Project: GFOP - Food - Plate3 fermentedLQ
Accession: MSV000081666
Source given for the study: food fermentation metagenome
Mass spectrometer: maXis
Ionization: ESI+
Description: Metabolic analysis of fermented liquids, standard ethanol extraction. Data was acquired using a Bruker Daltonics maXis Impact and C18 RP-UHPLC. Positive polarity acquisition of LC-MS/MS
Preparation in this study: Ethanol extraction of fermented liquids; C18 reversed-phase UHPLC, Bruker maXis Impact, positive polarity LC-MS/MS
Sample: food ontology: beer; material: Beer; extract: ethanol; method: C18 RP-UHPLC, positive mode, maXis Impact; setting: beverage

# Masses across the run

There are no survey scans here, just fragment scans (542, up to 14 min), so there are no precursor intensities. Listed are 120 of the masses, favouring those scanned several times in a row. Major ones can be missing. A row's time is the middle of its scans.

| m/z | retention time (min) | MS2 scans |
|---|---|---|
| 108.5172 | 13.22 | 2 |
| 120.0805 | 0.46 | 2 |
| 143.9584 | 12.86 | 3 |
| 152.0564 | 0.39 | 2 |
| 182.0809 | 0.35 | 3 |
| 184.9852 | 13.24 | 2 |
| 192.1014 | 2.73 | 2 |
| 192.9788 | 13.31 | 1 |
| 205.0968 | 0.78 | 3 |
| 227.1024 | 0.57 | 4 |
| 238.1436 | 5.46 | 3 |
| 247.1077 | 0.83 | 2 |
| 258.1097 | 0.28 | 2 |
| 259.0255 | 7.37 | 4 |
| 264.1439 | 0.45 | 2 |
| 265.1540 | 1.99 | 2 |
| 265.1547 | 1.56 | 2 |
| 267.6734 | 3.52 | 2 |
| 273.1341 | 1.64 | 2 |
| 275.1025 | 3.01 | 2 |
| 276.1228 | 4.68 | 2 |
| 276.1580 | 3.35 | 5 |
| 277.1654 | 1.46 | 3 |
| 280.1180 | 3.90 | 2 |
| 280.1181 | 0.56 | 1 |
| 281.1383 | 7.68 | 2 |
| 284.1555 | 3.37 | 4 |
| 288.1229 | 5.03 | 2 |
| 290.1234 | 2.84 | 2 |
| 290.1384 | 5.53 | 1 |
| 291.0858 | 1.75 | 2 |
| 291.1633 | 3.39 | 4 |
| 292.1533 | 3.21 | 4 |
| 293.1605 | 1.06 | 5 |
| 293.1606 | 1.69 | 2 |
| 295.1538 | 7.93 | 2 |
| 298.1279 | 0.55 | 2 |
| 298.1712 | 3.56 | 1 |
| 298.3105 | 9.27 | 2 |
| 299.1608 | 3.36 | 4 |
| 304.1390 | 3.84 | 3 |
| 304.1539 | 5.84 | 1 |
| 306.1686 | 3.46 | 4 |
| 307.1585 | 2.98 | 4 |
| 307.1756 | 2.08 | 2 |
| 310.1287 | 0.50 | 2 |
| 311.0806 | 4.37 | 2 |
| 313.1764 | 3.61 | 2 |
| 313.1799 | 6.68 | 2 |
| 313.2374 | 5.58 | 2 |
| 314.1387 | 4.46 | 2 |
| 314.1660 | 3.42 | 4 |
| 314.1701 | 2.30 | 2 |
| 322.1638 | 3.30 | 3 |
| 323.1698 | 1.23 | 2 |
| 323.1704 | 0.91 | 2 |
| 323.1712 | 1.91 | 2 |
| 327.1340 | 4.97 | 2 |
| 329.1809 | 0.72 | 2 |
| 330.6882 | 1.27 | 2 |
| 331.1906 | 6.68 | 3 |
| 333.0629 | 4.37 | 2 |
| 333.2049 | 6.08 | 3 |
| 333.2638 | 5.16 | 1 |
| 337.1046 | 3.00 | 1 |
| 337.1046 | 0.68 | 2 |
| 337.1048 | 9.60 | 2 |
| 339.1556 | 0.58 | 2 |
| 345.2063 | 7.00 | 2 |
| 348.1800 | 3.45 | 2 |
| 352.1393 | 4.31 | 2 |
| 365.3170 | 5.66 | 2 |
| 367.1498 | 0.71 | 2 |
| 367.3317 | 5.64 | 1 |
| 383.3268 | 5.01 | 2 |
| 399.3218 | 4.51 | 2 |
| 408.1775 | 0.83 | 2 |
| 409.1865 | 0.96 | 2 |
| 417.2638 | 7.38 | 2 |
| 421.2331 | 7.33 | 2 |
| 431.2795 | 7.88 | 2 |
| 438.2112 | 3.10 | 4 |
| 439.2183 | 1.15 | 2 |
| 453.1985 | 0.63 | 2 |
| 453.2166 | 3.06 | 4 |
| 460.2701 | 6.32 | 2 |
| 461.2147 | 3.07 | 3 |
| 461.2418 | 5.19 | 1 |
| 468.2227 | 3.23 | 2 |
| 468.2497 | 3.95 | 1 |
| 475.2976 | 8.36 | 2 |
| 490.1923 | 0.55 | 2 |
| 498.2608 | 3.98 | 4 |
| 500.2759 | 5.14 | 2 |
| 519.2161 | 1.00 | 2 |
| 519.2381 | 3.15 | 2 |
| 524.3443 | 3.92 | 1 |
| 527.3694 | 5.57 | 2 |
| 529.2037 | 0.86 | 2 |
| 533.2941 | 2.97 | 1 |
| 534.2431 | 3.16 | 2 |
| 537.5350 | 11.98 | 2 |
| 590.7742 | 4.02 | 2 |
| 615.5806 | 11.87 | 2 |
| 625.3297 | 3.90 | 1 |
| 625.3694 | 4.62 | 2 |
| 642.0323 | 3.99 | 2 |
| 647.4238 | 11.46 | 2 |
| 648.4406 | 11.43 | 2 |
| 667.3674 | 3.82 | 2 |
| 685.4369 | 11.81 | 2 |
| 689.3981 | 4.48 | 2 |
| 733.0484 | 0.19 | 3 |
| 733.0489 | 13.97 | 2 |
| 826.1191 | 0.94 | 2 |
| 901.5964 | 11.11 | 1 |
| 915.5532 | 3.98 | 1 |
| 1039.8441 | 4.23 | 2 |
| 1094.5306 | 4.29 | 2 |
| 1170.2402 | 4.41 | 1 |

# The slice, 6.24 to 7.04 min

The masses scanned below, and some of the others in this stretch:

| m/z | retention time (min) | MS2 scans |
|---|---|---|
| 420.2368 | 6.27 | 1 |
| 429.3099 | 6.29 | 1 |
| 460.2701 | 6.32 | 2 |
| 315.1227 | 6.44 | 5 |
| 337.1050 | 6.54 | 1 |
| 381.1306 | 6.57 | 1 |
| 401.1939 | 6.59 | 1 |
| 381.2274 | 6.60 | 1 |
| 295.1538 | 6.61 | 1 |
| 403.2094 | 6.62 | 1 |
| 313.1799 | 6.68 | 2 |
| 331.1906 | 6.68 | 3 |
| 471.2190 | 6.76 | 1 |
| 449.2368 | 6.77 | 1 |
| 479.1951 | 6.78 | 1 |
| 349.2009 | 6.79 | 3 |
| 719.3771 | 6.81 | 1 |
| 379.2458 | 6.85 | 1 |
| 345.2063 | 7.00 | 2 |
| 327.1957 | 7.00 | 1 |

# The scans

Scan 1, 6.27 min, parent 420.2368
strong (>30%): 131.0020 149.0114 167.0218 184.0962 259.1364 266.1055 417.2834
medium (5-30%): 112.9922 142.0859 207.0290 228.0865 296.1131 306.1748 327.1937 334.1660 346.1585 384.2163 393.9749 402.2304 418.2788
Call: Precursor loses 2 H2O to 384.2163. Fragments with one fitting formula: 142.0859 C7H12NO2+.

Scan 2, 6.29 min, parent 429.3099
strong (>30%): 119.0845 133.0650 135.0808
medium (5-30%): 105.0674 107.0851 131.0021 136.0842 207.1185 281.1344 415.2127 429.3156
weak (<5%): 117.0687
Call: Tentative formulas, best first: C26H41N2O3+, score 0.29; C22H47NaO4P+, score 0.10. Fragments with one fitting formula: 135.0808 C9H11O+, 119.0845 C9H11+, 107.0851 C8H11+.

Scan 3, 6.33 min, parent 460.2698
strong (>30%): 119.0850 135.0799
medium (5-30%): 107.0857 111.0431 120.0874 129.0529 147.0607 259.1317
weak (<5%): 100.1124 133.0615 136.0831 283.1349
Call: Fragments with one fitting formula: 135.0799 C9H11O+, 119.0850 C9H11+, 107.0857 C8H11+.

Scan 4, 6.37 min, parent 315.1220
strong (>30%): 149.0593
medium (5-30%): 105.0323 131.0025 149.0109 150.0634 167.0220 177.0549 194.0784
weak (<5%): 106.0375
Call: Fragment formulas: 177.0549 C10H9O3+, 149.0593 C9H9O2+, 105.0323 C7H5O+. [M+H]+ of C18H18O5; best candidate, uncertain: Diethylene glycol dibenzoate, O=C(OCCOCCOC(=O)c1ccccc1)c1ccccc1.
Candidates for C18H18O5 [M+H]+, with the chance of each:
- Diethylene glycol dibenzoate, O=C(OCCOCCOC(=O)c1ccccc1)c1ccccc1 (0.69)
- other (0.31)

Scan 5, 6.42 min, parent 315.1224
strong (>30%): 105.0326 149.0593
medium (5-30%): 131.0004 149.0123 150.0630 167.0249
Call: Assigned ions: 149.0593 C9H9O2+, 105.0326 C7H5O+. [M+H]+ of C18H18O5; best candidate, uncertain: Diethylene glycol dibenzoate, O=C(OCCOCCOC(=O)c1ccccc1)c1ccccc1.
Candidates for C18H18O5 [M+H]+, with the chance of each:
- Diethylene glycol dibenzoate, O=C(OCCOCCOC(=O)c1ccccc1)c1ccccc1 (0.69)
- other (0.31)

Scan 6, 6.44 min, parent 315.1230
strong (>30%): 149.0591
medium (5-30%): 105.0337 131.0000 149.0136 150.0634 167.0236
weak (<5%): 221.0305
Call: Fragment formulas: 149.0591 C9H9O2+, 105.0337 C7H5O+. [M+H]+ of C18H18O5; best candidate, uncertain: Diethylene glycol dibenzoate, O=C(OCCOCCOC(=O)c1ccccc1)c1ccccc1.
Candidates for C18H18O5 [M+H]+, with the chance of each:
- Diethylene glycol dibenzoate, O=C(OCCOCCOC(=O)c1ccccc1)c1ccccc1 (0.69)
- other (0.31)

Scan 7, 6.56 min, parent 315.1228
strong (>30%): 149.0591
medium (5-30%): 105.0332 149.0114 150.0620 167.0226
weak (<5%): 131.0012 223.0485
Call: [M+H]+ of C18H18O5; best candidate, uncertain: Diethylene glycol dibenzoate, O=C(OCCOCCOC(=O)c1ccccc1)c1ccccc1.
Candidates for C18H18O5 [M+H]+, with the chance of each:
- Diethylene glycol dibenzoate, O=C(OCCOCCOC(=O)c1ccccc1)c1ccccc1 (0.69)
- other (0.31)

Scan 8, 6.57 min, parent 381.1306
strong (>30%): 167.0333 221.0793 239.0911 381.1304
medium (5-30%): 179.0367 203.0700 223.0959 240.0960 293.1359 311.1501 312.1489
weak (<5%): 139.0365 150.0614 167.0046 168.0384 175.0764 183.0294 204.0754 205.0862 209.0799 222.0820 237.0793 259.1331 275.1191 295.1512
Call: [M+Na]+ of C20H22O6, probably Triethylene glycol dibenzoate, O=C(OCCOCCOCCOC(=O)c1ccccc1)c1ccccc1. Another ion of the same compound would help confirm this.

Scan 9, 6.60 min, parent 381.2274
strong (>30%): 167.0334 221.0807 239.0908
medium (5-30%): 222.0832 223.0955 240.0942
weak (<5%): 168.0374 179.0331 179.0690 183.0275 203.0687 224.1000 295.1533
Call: Assigned product ions: 239.0908 C12H15O5+, 221.0807 C12H13O4+, 167.0334 C8H7O4+. Likely formula C21H32O6 ([M+H]+, ion C21H33O6+).

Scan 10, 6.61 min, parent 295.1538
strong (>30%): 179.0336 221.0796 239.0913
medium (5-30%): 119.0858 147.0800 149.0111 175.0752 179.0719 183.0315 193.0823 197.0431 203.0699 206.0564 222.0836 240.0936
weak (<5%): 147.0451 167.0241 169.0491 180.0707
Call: Fragment formulas: 239.0913 C12H15O5+, 221.0796 C12H13O4+. Likely formula C16H22O5 ([M+H]+, ion C16H23O5+).

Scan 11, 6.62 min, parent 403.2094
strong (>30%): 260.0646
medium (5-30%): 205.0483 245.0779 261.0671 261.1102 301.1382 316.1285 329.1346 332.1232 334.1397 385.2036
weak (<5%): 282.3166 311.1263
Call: Elutes with scan 9, and together they fit one molecule, C21H32O6, as [M+H]+ there and [M+Na]+ here. So this ion is probably C21H32NaO6+.

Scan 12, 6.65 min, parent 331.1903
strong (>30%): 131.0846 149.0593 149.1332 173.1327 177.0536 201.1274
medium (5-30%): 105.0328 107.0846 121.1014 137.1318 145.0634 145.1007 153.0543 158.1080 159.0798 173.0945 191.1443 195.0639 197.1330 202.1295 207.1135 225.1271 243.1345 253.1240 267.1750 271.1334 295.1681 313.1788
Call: Fragment formulas: 201.1274 C14H17O+, 149.0593 C9H9O2+. The ion is C20H27O4+.

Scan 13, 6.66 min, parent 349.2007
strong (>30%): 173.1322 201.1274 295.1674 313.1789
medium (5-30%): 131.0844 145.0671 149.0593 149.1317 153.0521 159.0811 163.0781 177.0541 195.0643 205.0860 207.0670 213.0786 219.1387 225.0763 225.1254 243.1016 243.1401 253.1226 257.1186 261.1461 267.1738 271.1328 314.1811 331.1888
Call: Fragments: 313.1789 C20H25O3+, 295.1674 C20H23O2+, 201.1274 C14H17O+, 173.1322 C13H17+. [M+H]+ of C20H28O5; best candidate, uncertain: Isocohumulone, CC(C)=CCC(=O)C1(O)C(O)=C(C(=O)C(C)C)C(=O)C1CC=C(C)C.
Candidates for C20H28O5 [M+H]+, with the chance of each:
- Isocohumulone, CC(C)=CCC(=O)C1(O)C(O)=C(C(=O)C(C)C)C(=O)C1CC=C(C)C (0.55)
- CC(C)=CCC12CC(C(C)(C)O)C(C(=O)C(C(=O)C(C)C)=C1O)C2=O (0.08)
- other (0.37)

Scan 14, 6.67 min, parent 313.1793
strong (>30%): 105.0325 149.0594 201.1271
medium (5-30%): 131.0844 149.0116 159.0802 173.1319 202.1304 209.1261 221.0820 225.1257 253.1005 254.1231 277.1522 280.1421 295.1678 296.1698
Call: Assigned ions: 201.1271 C14H17O+, 149.0594 C9H9O2+, 105.0325 C7H5O+. The ion is C20H25O3+.

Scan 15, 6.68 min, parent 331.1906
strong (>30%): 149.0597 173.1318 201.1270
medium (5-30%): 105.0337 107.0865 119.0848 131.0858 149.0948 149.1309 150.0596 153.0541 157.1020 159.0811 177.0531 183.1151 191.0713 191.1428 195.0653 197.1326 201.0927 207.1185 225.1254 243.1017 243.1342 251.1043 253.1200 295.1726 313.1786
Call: Likely formula C20H26O4 ([M+H]+, ion C20H27O4+).

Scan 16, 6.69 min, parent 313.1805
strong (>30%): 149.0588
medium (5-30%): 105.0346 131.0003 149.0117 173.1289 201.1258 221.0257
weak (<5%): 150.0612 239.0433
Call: Appears at about the same time as scan 15, and together they fit one molecule, C20H26O4, as [M+H]+ there and [M+H-H2O]+ here. The ion is then C20H25O3+.

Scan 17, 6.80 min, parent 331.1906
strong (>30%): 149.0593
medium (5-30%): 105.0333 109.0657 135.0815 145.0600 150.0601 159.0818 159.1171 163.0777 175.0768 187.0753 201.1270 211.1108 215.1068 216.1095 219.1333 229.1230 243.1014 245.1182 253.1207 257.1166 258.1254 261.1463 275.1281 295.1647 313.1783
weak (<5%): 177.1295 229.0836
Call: The ion is C20H27O4+.

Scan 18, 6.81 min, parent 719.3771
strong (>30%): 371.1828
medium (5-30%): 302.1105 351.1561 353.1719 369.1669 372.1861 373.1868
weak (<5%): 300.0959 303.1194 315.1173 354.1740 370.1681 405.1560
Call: Appears at about the same time as scan 13, and together they fit one molecule, C20H28O5, as [M+H]+ there and [2M+Na]+ here. The ion is then C40H56NaO10+.

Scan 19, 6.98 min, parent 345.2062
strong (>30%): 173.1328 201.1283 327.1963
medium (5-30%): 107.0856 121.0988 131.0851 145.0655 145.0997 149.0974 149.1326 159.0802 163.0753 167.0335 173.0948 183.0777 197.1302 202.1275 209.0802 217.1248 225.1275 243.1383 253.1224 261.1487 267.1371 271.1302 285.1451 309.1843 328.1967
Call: Fragments: 309.1843 C21H25O2+, 209.0802 C11H13O4+, 173.1328 C13H17+, 167.0335 C8H7O4+, 159.0802 C11H11O+, 149.1326 C11H17+. Likely formula C21H28O4 ([M+H]+, ion C21H29O4+).

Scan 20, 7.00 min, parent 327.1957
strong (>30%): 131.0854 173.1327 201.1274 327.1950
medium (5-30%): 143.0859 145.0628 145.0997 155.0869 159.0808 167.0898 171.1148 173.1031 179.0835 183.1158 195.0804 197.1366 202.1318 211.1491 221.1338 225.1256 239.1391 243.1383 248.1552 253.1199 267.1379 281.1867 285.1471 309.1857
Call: Appears at about the same time as scan 19, and together they fit one molecule, C21H28O4, as [M+H]+ there and [M+H-H2O]+ here. So this ion is probably C21H27O3+.

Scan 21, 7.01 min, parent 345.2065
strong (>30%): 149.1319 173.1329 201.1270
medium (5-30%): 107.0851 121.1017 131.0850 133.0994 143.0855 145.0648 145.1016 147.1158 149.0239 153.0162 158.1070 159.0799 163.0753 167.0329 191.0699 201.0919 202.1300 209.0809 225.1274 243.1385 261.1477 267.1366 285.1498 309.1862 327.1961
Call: Assigned product ions: 201.1270 C14H17O+, 173.1329 C13H17+, 149.1319 C11H17+. Likely formula C21H28O4 ([M+H]+, ion C21H29O4+).

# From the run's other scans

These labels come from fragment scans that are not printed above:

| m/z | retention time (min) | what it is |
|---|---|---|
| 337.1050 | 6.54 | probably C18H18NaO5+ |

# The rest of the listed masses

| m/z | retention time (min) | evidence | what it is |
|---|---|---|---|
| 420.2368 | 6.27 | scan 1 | unassigned |
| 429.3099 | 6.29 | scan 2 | unassigned |
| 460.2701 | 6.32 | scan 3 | unassigned |
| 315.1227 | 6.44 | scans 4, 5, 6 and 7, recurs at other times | tentatively Diethylene glycol dibenzoate, C18H18O5 [M+H]+, usually a lab contaminant (perhaps background, or a peak's tail) |
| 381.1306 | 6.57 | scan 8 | likely Triethylene glycol dibenzoate, C20H22O6 [M+Na]+, usually a lab contaminant |
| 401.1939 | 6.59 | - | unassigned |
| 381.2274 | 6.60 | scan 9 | probably C21H32O6 [M+H]+ |
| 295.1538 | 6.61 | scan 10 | probably C16H22O5 [M+H]+ |
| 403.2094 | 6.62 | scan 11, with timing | probably [M+Na]+ of the molecule that gives 381.2274 (C21H32O6) |
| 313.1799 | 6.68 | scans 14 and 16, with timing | probably [M+H-H2O]+ of the molecule that gives 331.1906 (C20H26O4) |
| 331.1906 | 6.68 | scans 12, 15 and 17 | probably C20H26O4 [M+H]+ |
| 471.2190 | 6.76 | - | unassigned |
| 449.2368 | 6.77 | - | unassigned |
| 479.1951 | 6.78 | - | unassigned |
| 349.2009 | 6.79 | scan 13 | tentatively Isocohumulone, C20H28O5 [M+H]+ |
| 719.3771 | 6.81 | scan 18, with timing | probably [2M+Na]+ of the molecule that gives 349.2009 (tentatively Isocohumulone) |
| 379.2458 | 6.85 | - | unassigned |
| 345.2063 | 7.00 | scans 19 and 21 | probably C21H28O4 [M+H]+ |
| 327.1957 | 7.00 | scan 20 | probably C21H26O3 [M+H]+ |

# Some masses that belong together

- At 6.60 min, 2 masses probably come from one molecule, C21H32O6: 381.2274 [M+H]+ and 403.2094 [M+Na]+.
- At 6.68 min, 2 masses probably come from one molecule, C20H26O4: 331.1906 [M+H]+ and 313.1799 [M+H-H2O]+.
- At 6.79 min, 2 masses probably come from one molecule, tentatively Isocohumulone (C20H28O5): 349.2009 [M+H]+ and 719.3771 [2M+Na]+.